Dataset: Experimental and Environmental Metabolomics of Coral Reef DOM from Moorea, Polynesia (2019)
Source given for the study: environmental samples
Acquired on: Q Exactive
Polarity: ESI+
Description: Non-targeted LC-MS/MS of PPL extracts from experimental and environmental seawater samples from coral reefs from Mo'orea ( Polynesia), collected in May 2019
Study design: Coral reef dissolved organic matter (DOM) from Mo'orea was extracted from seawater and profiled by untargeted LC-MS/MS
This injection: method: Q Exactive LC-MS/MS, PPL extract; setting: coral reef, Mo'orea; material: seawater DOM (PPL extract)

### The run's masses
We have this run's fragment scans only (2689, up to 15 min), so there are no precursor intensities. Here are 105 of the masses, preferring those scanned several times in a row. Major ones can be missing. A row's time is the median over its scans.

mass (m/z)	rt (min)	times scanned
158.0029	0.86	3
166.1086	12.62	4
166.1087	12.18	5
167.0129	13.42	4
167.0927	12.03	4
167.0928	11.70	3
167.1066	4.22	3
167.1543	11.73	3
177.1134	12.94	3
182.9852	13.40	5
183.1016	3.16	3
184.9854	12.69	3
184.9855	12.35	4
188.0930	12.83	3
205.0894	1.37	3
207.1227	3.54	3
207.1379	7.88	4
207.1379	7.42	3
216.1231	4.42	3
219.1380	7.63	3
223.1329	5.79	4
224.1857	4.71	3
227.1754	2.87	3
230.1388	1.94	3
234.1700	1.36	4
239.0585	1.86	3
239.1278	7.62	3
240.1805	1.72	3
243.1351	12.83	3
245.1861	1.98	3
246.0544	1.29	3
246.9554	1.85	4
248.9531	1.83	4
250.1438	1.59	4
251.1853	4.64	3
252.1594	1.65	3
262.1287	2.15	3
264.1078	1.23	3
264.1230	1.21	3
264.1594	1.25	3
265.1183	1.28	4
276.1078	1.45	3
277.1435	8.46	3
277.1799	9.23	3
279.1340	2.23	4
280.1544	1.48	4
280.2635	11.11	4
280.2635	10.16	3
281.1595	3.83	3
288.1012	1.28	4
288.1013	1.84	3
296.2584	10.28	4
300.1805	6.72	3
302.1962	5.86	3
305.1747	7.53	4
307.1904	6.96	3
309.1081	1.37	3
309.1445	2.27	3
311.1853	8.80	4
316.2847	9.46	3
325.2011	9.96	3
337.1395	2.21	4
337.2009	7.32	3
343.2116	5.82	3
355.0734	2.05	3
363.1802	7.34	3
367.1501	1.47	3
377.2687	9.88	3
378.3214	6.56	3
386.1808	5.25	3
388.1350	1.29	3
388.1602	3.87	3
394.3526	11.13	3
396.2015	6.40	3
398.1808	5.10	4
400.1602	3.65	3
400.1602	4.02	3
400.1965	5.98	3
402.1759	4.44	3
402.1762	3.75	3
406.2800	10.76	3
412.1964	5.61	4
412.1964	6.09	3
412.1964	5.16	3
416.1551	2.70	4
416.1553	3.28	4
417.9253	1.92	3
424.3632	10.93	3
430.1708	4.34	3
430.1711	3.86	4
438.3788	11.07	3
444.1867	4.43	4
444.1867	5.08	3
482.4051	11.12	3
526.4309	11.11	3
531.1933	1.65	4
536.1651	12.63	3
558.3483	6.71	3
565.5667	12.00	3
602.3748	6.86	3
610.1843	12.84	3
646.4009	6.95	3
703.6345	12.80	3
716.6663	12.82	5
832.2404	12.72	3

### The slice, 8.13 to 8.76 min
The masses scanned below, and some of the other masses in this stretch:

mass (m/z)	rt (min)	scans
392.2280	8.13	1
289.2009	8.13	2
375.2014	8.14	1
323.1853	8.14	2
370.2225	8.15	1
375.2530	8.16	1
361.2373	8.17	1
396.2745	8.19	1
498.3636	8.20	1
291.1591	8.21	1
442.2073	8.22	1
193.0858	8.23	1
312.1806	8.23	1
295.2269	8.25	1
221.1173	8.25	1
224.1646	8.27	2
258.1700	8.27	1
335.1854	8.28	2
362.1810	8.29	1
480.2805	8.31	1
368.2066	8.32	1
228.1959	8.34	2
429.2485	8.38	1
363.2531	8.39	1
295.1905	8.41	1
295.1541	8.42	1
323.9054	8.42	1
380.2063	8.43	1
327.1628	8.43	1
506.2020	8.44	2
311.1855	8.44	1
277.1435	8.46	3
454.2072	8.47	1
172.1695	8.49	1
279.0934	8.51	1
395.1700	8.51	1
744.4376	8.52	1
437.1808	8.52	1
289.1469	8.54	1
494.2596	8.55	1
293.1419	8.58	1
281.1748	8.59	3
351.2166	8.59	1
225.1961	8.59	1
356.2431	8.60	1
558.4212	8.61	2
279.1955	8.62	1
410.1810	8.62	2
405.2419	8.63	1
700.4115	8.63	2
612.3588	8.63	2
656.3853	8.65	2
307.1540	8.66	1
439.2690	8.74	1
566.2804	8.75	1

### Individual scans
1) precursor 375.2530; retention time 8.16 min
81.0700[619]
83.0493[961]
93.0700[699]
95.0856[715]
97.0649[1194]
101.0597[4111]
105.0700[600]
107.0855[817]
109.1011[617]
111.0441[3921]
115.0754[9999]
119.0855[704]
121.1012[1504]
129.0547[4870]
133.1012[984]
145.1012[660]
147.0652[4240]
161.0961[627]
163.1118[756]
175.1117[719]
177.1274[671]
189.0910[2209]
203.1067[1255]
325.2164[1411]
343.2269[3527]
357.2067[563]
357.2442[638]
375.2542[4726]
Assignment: Ion formula probably C23H35O4+.
Peak formulas, by exact mass:
375.2542 = C23H35O4+ (precursor)
343.2269 = C22H31O3+ loss of CH4O
325.2164 = C22H29O2+
203.1067 = C13H15O2+ loss of C10H20O2
189.0910 = C12H13O2+ loss of C11H22O2
177.1274 = C12H17O+ loss of C11H18O3
175.1117 = C12H15O+
163.1118 = C11H15O+
161.0961 = C11H13O+
147.0652 = C6H11O4+
145.1012 = C11H13+
133.1012 = C10H13+
129.0547 = C6H9O3+
119.0855 = C9H11+
115.0754 = C6H11O2+
111.0441 = C6H7O2+
109.1011 = C8H13+
107.0855 = C8H11+
105.0700 = C8H9+
101.0597 = C5H9O2+
97.0649 = C6H9O+
95.0856 = C7H11+
93.0700 = C7H9+
83.0493 = C5H7O+
81.0700 = C6H9+

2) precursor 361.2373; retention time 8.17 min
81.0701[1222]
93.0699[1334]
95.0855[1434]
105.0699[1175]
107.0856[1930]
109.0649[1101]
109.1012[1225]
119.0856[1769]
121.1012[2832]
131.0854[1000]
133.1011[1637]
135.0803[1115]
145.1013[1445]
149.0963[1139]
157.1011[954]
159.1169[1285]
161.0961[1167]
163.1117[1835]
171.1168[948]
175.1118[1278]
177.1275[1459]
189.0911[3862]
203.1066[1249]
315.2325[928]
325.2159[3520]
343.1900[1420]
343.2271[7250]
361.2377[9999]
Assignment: Ion formula C22H33O4+; adduct and structure open.
Peak formulas, by exact mass:
361.2377 = C22H33O4+ (precursor)
343.2271 = C22H31O3+ loss of H2O
325.2159 = C22H29O2+ loss of 2 H2O
315.2325 = C21H31O2+ loss of CH2O2
203.1066 = C13H15O2+ loss of C9H18O2
189.0911 = C12H13O2+ loss of C10H20O2
177.1275 = C12H17O+ loss of C10H16O3
175.1118 = C12H15O+ loss of C10H18O3
171.1168 = C13H15+ loss of C9H18O4
163.1117 = C11H15O+ loss of C11H18O3
161.0961 = C11H13O+
159.1169 = C12H15+
157.1011 = C12H13+
149.0963 = C10H13O+
145.1013 = C11H13+
135.0803 = C9H11O+
133.1011 = C10H13+
131.0854 = C10H11+
119.0856 = C9H11+
109.1012 = C8H13+
109.0649 = C7H9O+
107.0856 = C8H11+
105.0699 = C8H9+
95.0855 = C7H11+
93.0699 = C7H9+
81.0701 = C6H9+

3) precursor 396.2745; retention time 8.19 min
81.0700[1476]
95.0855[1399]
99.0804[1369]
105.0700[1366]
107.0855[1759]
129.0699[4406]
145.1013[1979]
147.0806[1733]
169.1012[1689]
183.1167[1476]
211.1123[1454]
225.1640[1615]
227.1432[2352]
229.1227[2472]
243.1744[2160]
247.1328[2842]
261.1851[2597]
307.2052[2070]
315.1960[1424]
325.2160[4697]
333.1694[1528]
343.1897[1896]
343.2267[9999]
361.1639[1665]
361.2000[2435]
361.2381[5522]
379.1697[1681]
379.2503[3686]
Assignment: Ion formula C22H38NO5+; adduct and structure open.
Peak formulas, by exact mass:
361.2381 = C22H33O4+ loss of H2O + NH3
343.2267 = C22H31O3+ loss of 2 H2O + NH3
325.2160 = C22H29O2+
315.1960 = C20H27O3+
307.2052 = C22H27O+
261.1851 = C17H25O2+ loss of C5H13NO3
211.1123 = C15H15O+
183.1167 = C14H15+
169.1012 = C13H13+
147.0806 = C10H11O+
145.1013 = C11H13+
129.0699 = C10H9+
107.0855 = C8H11+
105.0700 = C8H9+
99.0804 = C6H11O+
95.0855 = C7H11+
81.0700 = C6H9+

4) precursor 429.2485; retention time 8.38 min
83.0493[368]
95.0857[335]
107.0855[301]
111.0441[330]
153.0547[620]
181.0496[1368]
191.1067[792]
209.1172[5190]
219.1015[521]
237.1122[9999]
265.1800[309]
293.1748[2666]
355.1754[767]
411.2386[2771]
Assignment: Ion formula C22H37O8+; adduct and structure open.
Peak formulas, by exact mass:
411.2386 = C22H35O7+ loss of H2O
355.1754 = C18H27O7+ loss of C4H10O
293.1748 = C17H25O4+ loss of C5H12O4
237.1122 = C13H17O4+ loss of C9H20O4
219.1015 = C13H15O3+
209.1172 = C12H17O3+
191.1067 = C12H15O2+
181.0496 = C9H9O4+
153.0547 = C8H9O3+

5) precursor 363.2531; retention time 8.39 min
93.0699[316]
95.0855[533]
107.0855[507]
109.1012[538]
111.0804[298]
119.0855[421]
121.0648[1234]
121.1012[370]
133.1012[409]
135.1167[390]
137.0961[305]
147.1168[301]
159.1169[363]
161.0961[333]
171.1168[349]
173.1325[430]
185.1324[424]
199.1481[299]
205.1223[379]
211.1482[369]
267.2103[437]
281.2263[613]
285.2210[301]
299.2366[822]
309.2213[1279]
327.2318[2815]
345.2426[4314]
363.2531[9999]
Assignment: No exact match. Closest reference: aphidicolin, CC1(CO)C(O)CCC2(C)C1CCC1CC3CC12CCC3(O)CO ([M+H-H2O]+ 321.2424), shifted by +42.0106 (+C2H2O). That gives C22H35O4+. Treat the relationship as a lead only.
Peak formulas, by exact mass:
363.2531 = C22H35O4+ (precursor)
345.2426 = C22H33O3+ loss of H2O
327.2318 = C22H31O2+ loss of 2 H2O
309.2213 = C22H29O+ loss of 3 H2O
299.2366 = C21H31O+ loss of CH2O2 + H2O
285.2210 = C20H29O+ loss of C2H6O3
267.2103 = C20H27+
199.1481 = C15H19+ loss of C7H16O4
185.1324 = C14H17+ loss of C8H18O4
173.1325 = C13H17+ loss of C9H18O4
171.1168 = C13H15+ loss of C9H20O4
161.0961 = C11H13O+
159.1169 = C12H15+
147.1168 = C11H15+
137.0961 = C9H13O+
135.1167 = C10H15+
133.1012 = C10H13+
121.0648 = C8H9O+
119.0855 = C9H11+
109.1012 = C8H13+
107.0855 = C8H11+
95.0855 = C7H11+
93.0699 = C7H9+

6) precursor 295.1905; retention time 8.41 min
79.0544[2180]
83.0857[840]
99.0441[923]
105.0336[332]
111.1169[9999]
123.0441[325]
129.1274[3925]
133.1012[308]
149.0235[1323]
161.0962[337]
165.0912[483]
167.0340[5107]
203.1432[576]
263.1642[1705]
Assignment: Likely formula C17H26O4 ([M+H]+, ion C17H27O4+).
Peak formulas, by exact mass:
263.1642 = C16H23O3+ loss of CH4O
203.1432 = C14H19O+ loss of C3H8O3
167.0340 = C8H7O4+ loss of C9H20
165.0912 = C10H13O2+ loss of C7H14O2
149.0235 = C8H5O3+
129.1274 = C8H17O+ loss of C9H10O3
111.1169 = C8H15+ loss of C9H12O4
99.0441 = C5H7O2+ loss of C12H20O2
83.0857 = C6H11+
79.0544 = C6H7+

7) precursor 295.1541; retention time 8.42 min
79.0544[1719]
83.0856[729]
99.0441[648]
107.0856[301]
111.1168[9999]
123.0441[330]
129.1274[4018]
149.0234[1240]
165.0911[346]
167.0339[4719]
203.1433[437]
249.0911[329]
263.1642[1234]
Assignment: Likely formula C16H22O5 ([M+H]+, ion C16H23O5+). Likely class: Benzene and substituted derivatives.
Peak formulas, by exact mass:
203.1433 = C14H19O+ loss of C2H4O4
167.0339 = C8H7O4+ loss of C8H16O
149.0234 = C8H5O3+ loss of C8H18O2
129.1274 = C8H17O+ loss of C8H6O4
111.1168 = C8H15+ loss of C8H8O5
99.0441 = C5H7O2+ loss of C11H16O3
83.0856 = C6H11+
79.0544 = C6H7+

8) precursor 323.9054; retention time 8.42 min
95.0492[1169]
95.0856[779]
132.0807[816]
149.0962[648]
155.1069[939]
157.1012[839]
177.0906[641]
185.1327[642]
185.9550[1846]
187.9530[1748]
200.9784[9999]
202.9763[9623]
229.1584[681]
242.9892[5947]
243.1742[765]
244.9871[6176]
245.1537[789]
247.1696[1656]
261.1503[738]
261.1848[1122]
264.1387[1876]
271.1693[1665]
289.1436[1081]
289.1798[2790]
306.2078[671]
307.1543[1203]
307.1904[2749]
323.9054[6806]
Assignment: Small ions: 95.0856 C7H11+, 95.0492 C6H7O+.

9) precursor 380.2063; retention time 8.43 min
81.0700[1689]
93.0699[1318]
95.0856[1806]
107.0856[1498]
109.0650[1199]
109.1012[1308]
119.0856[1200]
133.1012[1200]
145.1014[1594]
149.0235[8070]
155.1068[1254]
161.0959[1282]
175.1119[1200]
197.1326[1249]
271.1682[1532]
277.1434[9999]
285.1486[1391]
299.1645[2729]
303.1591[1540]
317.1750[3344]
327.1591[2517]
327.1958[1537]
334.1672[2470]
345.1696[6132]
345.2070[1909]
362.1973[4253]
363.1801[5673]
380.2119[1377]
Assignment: Ion formula C20H30NO6+; adduct and structure open.
Peak formulas, by exact mass:
363.1801 = C20H27O6+ loss of NH3
362.1973 = C20H28NO5+ loss of H2O
345.1696 = C20H25O5+ loss of H2O + NH3
327.1591 = C20H23O4+ loss of 2 H2O + NH3
317.1750 = C19H25O4+ loss of CH5NO2
303.1591 = C18H23O4+ loss of C2H7NO2
299.1645 = C19H23O3+
285.1486 = C18H21O3+
277.1434 = C16H21O4+ loss of C4H9NO2
197.1326 = C15H17+ loss of C5H13NO6
175.1119 = C12H15O+
161.0959 = C11H13O+
155.1068 = C9H15O2+
149.0235 = C8H5O3+
145.1014 = C11H13+
133.1012 = C10H13+
119.0856 = C9H11+
109.1012 = C8H13+
109.0650 = C7H9O+
107.0856 = C8H11+
95.0856 = C7H11+
93.0699 = C7H9+
81.0700 = C6H9+

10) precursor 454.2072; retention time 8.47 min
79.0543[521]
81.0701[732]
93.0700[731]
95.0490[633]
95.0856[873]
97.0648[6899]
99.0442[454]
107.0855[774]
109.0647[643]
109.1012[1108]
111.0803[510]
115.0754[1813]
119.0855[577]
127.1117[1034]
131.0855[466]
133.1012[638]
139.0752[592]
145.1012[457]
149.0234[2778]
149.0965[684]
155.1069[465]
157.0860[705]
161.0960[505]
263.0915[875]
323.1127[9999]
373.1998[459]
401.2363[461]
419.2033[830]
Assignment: Likely formula C22H28O9 ([M+NH4]+, ion C22H32NO9+).
Peak formulas, by exact mass:
323.1127 = C16H19O7+ loss of C6H13NO2
263.0915 = C14H15O5+ loss of C8H17NO4
161.0960 = C11H13O+
157.0860 = C8H13O3+
155.1069 = C9H15O2+
149.0965 = C10H13O+
149.0234 = C8H5O3+
145.1012 = C11H13+
139.0752 = C8H11O2+
133.1012 = C10H13+
131.0855 = C10H11+
127.1117 = C8H15O+
119.0855 = C9H11+
115.0754 = C6H11O2+
111.0803 = C7H11O+
109.1012 = C8H13+
109.0647 = C7H9O+
107.0855 = C8H11+
99.0442 = C5H7O2+
97.0648 = C6H9O+
95.0856 = C7H11+
95.0490 = C6H7O+
93.0700 = C7H9+
81.0701 = C6H9+
79.0543 = C6H7+

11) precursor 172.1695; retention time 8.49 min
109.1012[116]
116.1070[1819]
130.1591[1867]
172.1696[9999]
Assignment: Likely formula C10H21NO ([M+H]+, ion C10H22NO+). Likely class: Carboxylic acids and derivatives.
Peak formulas, by exact mass:
172.1696 = C10H22NO+ (precursor)
130.1591 = C8H20N+ loss of C2H2O
116.1070 = C6H14NO+ loss of C4H8
109.1012 = C8H13+
Candidates for C10H21NO [M+H]+, with the chance of each:
N,N-Dibutylacetamide, CCCCN(CCCC)C(C)=O, p=17%
not listed, p=83%

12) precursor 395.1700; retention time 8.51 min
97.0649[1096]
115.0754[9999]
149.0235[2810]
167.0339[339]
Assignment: Likely formula C20H26O8 ([M+H]+, ion C20H27O8+).
Peak formulas, by exact mass:
149.0235 = C8H5O3+
115.0754 = C6H11O2+
97.0649 = C6H9O+
Candidates for C20H26O8 [M+H]+, with the chance of each:
6-[2-(5-carboxypentoxycarbonyl)benzoyl]oxyhexanoic acid, O=C(O)CCCCCOC(=O)c1ccccc1C(=O)OCCCCCC(=O)O, p=6%
CC1(C)OCC(COC(=O)c2ccccc2C(=O)OCC2COC(C)(C)O2)O1, p=6%
not listed, p=88%

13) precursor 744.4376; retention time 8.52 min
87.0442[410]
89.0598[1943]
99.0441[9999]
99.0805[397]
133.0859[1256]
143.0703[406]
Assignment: Likely formula C34H62O16 ([M+NH4]+, ion C34H66NO16+).
Peak formulas, by exact mass:
143.0703 = C7H11O3+
133.0859 = C6H13O3+
99.0441 = C5H7O2+
89.0598 = C4H9O2+
87.0442 = C4H7O2+

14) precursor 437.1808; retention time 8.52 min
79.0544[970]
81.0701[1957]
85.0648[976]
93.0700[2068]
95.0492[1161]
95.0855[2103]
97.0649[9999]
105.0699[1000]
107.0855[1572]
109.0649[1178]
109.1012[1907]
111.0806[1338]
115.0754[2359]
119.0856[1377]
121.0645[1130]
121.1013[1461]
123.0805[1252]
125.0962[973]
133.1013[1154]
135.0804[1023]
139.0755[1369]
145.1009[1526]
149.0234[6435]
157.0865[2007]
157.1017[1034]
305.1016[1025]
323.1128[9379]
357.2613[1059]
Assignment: Appears at about the same time as scan 10, and the two masses fit one molecule, C22H28O9, as [M+NH4]+ there and [M+H]+ here. That would make the ion C22H29O9+.
Peak formulas, by exact mass:
323.1128 = C16H19O7+ loss of C6H10O2
305.1016 = C16H17O6+ loss of C6H12O3
157.1017 = C12H13+
157.0865 = C8H13O3+
149.0234 = C8H5O3+
145.1009 = C11H13+
139.0755 = C8H11O2+
135.0804 = C9H11O+
133.1013 = C10H13+
125.0962 = C8H13O+
123.0805 = C8H11O+
121.0645 = C8H9O+
119.0856 = C9H11+
115.0754 = C6H11O2+
111.0806 = C7H11O+
109.1012 = C8H13+
109.0649 = C7H9O+
107.0855 = C8H11+
105.0699 = C8H9+
97.0649 = C6H9O+
95.0855 = C7H11+
95.0492 = C6H7O+
93.0700 = C7H9+
85.0648 = C5H9O+
81.0701 = C6H9+
79.0544 = C6H7+

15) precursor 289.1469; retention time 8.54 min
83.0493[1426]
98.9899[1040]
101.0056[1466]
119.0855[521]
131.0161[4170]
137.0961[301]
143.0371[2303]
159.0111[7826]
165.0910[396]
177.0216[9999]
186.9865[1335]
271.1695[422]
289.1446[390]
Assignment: Formula candidates: C14H25O4S+ 0.88. Top candidate: [M+H]+ of C14H24O4S. If C14H25O4S+: assigned product ions: 177.0216 C6H9O4S+, 159.0111 C6H7O3S+, 131.0161 C5H7O2S+, 119.0855 C9H11+, 101.0056 C4H5OS+, 98.9899 C4H3OS+, 83.0493 C5H7O+.

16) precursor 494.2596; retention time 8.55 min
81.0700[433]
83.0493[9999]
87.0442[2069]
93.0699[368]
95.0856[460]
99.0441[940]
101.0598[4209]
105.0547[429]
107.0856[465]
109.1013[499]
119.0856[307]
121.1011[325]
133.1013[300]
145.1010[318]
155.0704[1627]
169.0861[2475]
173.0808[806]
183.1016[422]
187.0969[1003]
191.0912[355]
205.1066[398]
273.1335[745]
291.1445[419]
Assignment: Likely formula C22H36O11 ([M+NH4]+, ion C22H40NO11+). Likely class: Carboxylic acids and derivatives.
Peak formulas, by exact mass:
291.1445 = C13H23O7+
273.1335 = C13H21O6+
187.0969 = C9H15O4+
183.1016 = C10H15O3+
173.0808 = C8H13O4+
169.0861 = C9H13O3+
155.0704 = C8H11O3+
109.1013 = C8H13+
107.0856 = C8H11+
105.0547 = C4H9O3+
101.0598 = C5H9O2+
99.0441 = C5H7O2+
95.0856 = C7H11+
87.0442 = C4H7O2+
83.0493 = C5H7O+
81.0700 = C6H9+

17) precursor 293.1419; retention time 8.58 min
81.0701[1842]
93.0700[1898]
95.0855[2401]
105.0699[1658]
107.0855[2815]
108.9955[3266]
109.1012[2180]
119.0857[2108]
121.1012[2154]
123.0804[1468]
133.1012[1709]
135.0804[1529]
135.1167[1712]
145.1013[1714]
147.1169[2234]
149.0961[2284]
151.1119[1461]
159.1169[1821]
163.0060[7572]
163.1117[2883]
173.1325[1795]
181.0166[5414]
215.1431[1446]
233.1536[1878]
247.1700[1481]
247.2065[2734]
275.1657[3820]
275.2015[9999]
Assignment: Small ions: 173.1325 C13H17+, 163.1117 C11H15O+, 159.1169 C12H15+, 151.1119 C10H15O+, 149.0961 C10H13O+, 147.1169 C11H15+, 145.1013 C11H13+, 135.1167 C10H15+, 135.0804 C9H11O+, 133.1012 C10H13+, 123.0804 C8H11O+, 119.0857 C9H11+, 109.1012 C8H13+, 107.0855 C8H11+, 105.0699 C8H9+, 95.0855 C7H11+, 93.0700 C7H9+, 81.0701 C6H9+.

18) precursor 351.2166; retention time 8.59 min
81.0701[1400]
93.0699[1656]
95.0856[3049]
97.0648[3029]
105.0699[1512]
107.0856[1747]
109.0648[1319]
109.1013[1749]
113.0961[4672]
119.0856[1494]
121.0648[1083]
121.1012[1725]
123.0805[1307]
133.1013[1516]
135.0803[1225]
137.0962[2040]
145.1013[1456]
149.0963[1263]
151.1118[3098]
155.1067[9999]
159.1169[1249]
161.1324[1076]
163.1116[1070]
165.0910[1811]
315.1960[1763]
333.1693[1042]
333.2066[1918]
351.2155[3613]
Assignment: Ion formula C20H31O5+; adduct and structure open.
Peak formulas, by exact mass:
351.2155 = C20H31O5+ (precursor)
333.2066 = C20H29O4+ loss of H2O
315.1960 = C20H27O3+ loss of 2 H2O
165.0910 = C10H13O2+ loss of C10H18O3
163.1116 = C11H15O+ loss of C9H16O4
161.1324 = C12H17+ loss of C8H14O5
159.1169 = C12H15+ loss of C8H16O5
155.1067 = C9H15O2+ loss of C11H16O3
151.1118 = C10H15O+
149.0963 = C10H13O+
145.1013 = C11H13+
137.0962 = C9H13O+
135.0803 = C9H11O+
133.1013 = C10H13+
123.0805 = C8H11O+
121.0648 = C8H9O+
119.0856 = C9H11+
113.0961 = C7H13O+
109.1013 = C8H13+
109.0648 = C7H9O+
107.0856 = C8H11+
105.0699 = C8H9+
97.0648 = C6H9O+
95.0856 = C7H11+
93.0699 = C7H9+
81.0701 = C6H9+

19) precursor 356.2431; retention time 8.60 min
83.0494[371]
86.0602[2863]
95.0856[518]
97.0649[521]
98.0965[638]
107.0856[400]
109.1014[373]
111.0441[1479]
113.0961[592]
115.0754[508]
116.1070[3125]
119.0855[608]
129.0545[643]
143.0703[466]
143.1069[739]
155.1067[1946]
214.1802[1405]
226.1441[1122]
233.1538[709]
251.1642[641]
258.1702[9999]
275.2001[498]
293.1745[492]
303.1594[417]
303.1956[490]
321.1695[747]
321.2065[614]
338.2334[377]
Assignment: Ion formula C19H34NO5+; adduct and structure open.
Peak formulas, by exact mass:
321.2065 = C19H29O4+ loss of H2O + NH3
303.1956 = C19H27O3+ loss of 2 H2O + NH3
293.1745 = C17H25O4+
275.2001 = C18H27O2+
258.1702 = C13H24NO4+ loss of C6H10O
251.1642 = C15H23O3+ loss of C4H11NO2
226.1441 = C12H20NO3+ loss of C7H14O2
214.1802 = C12H24NO2+ loss of C7H10O3
155.1067 = C9H15O2+
143.1069 = C8H15O2+
143.0703 = C7H11O3+
129.0545 = C6H9O3+
119.0855 = C9H11+
115.0754 = C6H11O2+
113.0961 = C7H13O+
111.0441 = C6H7O2+
107.0856 = C8H11+
97.0649 = C6H9O+
95.0856 = C7H11+

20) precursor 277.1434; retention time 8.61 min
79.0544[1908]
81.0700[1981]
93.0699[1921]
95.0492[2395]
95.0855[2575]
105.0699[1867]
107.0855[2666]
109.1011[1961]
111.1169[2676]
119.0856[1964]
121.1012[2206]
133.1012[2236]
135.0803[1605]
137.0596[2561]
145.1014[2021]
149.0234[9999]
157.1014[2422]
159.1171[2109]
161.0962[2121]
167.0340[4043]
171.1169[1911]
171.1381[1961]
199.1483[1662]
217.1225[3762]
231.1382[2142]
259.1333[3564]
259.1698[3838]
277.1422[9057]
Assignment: Ion formula C16H21O4+; adduct and structure open.
Peak formulas, by exact mass:
277.1422 = C16H21O4+ (precursor)
259.1333 = C16H19O3+ loss of H2O
231.1382 = C15H19O2+ loss of CH2O2
217.1225 = C14H17O2+ loss of C2H4O2
199.1483 = C15H19+ loss of CH2O4
171.1169 = C13H15+ loss of C3H6O4
167.0340 = C8H7O4+ loss of C8H14
161.0962 = C11H13O+ loss of C5H8O3
159.1171 = C12H15+ loss of C4H6O4
157.1014 = C12H13+ loss of C4H8O4
149.0234 = C8H5O3+ loss of C8H16O
145.1014 = C11H13+ loss of C5H8O4
137.0596 = C8H9O2+ loss of C8H12O2
135.0803 = C9H11O+ loss of C7H10O3
133.1012 = C10H13+ loss of C6H8O4
119.0856 = C9H11+ loss of C7H10O4
111.1169 = C8H15+ loss of C8H6O4
109.1011 = C8H13+ loss of C8H8O4
107.0855 = C8H11+ loss of C8H10O4
105.0699 = C8H9+ loss of C8H12O4
95.0855 = C7H11+ loss of C9H10O4
95.0492 = C6H7O+ loss of C10H14O3
93.0699 = C7H9+ loss of C9H12O4
81.0700 = C6H9+ loss of C10H12O4
79.0544 = C6H7+ loss of C10H14O4

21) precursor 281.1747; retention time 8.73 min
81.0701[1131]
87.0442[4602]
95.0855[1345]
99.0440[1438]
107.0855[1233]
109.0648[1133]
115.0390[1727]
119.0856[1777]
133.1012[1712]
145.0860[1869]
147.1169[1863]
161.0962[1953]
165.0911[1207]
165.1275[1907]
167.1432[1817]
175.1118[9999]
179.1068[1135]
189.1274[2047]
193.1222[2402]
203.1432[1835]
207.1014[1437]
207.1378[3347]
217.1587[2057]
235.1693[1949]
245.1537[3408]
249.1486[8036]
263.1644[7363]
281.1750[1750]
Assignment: Ion formula C16H25O4+; adduct and structure open.
Peak formulas, by exact mass:
281.1750 = C16H25O4+ (precursor)
263.1644 = C16H23O3+ loss of H2O
249.1486 = C15H21O3+ loss of CH4O
245.1537 = C16H21O2+ loss of 2 H2O
235.1693 = C15H23O2+ loss of CH2O2
217.1587 = C15H21O+ loss of CH2O2 + H2O
207.1378 = C13H19O2+ loss of C3H6O2
207.1014 = C12H15O3+ loss of C4H10O
203.1432 = C14H19O+ loss of C2H6O3
193.1222 = C12H17O2+ loss of C4H8O2
189.1274 = C13H17O+ loss of C3H8O3
179.1068 = C11H15O2+ loss of C5H10O2
175.1118 = C12H15O+ loss of C4H10O3
167.1432 = C11H19O+ loss of C5H6O3
165.1275 = C11H17O+ loss of C5H8O3
165.0911 = C10H13O2+ loss of C6H12O2
161.0962 = C11H13O+ loss of C5H12O3
147.1169 = C11H15+ loss of C5H10O4
145.0860 = C7H13O3+ loss of C9H12O
133.1012 = C10H13+ loss of C6H12O4
119.0856 = C9H11+ loss of C7H14O4
115.0390 = C5H7O3+ loss of C11H18O
109.0648 = C7H9O+ loss of C9H16O3
107.0855 = C8H11+ loss of C8H14O4
99.0440 = C5H7O2+ loss of C11H18O2
95.0855 = C7H11+ loss of C9H14O4
87.0442 = C4H7O2+ loss of C12H18O2
81.0701 = C6H9+

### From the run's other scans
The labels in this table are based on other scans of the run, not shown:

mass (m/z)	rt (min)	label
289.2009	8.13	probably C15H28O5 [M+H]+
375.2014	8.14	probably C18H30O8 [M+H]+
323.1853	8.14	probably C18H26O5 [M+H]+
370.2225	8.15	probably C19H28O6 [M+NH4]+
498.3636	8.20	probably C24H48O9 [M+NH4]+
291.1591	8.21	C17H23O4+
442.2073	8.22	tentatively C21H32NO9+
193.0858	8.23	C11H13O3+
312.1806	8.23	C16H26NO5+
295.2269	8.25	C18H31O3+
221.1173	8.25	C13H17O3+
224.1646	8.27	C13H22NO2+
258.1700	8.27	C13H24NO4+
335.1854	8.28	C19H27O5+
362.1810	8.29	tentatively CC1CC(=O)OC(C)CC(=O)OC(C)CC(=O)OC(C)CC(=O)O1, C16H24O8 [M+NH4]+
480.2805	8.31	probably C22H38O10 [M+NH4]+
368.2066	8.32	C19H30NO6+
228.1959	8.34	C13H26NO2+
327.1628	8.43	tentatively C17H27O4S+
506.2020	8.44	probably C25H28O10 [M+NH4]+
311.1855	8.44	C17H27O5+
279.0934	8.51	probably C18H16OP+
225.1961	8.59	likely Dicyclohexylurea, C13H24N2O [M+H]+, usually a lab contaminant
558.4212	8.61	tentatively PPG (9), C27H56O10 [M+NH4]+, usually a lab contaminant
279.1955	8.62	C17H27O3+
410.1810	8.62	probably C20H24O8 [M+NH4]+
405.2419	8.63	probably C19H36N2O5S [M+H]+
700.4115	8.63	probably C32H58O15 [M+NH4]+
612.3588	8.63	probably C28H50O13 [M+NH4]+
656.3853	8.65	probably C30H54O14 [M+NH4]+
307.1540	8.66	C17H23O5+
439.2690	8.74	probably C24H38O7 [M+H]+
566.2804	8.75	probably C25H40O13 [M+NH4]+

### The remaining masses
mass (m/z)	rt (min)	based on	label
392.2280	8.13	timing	probably [M+NH4]+ of the molecule that gives 375.2014 (C18H30O8)
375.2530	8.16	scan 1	tentatively C23H35O4+
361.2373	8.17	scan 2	C22H33O4+
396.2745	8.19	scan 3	C22H38NO5+
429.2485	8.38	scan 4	C22H37O8+
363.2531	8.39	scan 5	C22H35O4+
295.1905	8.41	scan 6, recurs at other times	probably C17H26O4 [M+H]+ (perhaps background, or a peak's tail)
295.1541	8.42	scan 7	probably C16H22O5 [M+H]+
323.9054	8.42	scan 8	no label
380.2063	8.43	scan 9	C20H30NO6+
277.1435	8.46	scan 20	C16H21O4+
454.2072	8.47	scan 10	probably C22H28O9 [M+NH4]+
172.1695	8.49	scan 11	probably C10H21NO [M+H]+
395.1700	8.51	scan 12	probably C20H26O8 [M+H]+
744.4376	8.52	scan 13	probably C34H62O16 [M+NH4]+
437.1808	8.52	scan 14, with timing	probably [M+H]+ of the molecule that gives 454.2072 (C22H28O9)
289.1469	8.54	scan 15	no label
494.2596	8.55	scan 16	probably C22H36O11 [M+NH4]+
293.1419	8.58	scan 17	no label
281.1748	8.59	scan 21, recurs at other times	C16H25O4+ (perhaps background, or a peak's tail)
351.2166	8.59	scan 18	C20H31O5+
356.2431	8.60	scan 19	C19H34NO5+

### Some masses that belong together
- At 8.14 min, 2 masses probably come from one molecule, C18H30O8: 375.2014 [M+H]+ and 392.2280 [M+NH4]+.
- At 8.47 min, 2 masses probably come from one molecule, C22H28O9: 454.2072 [M+NH4]+ and 437.1808 [M+H]+.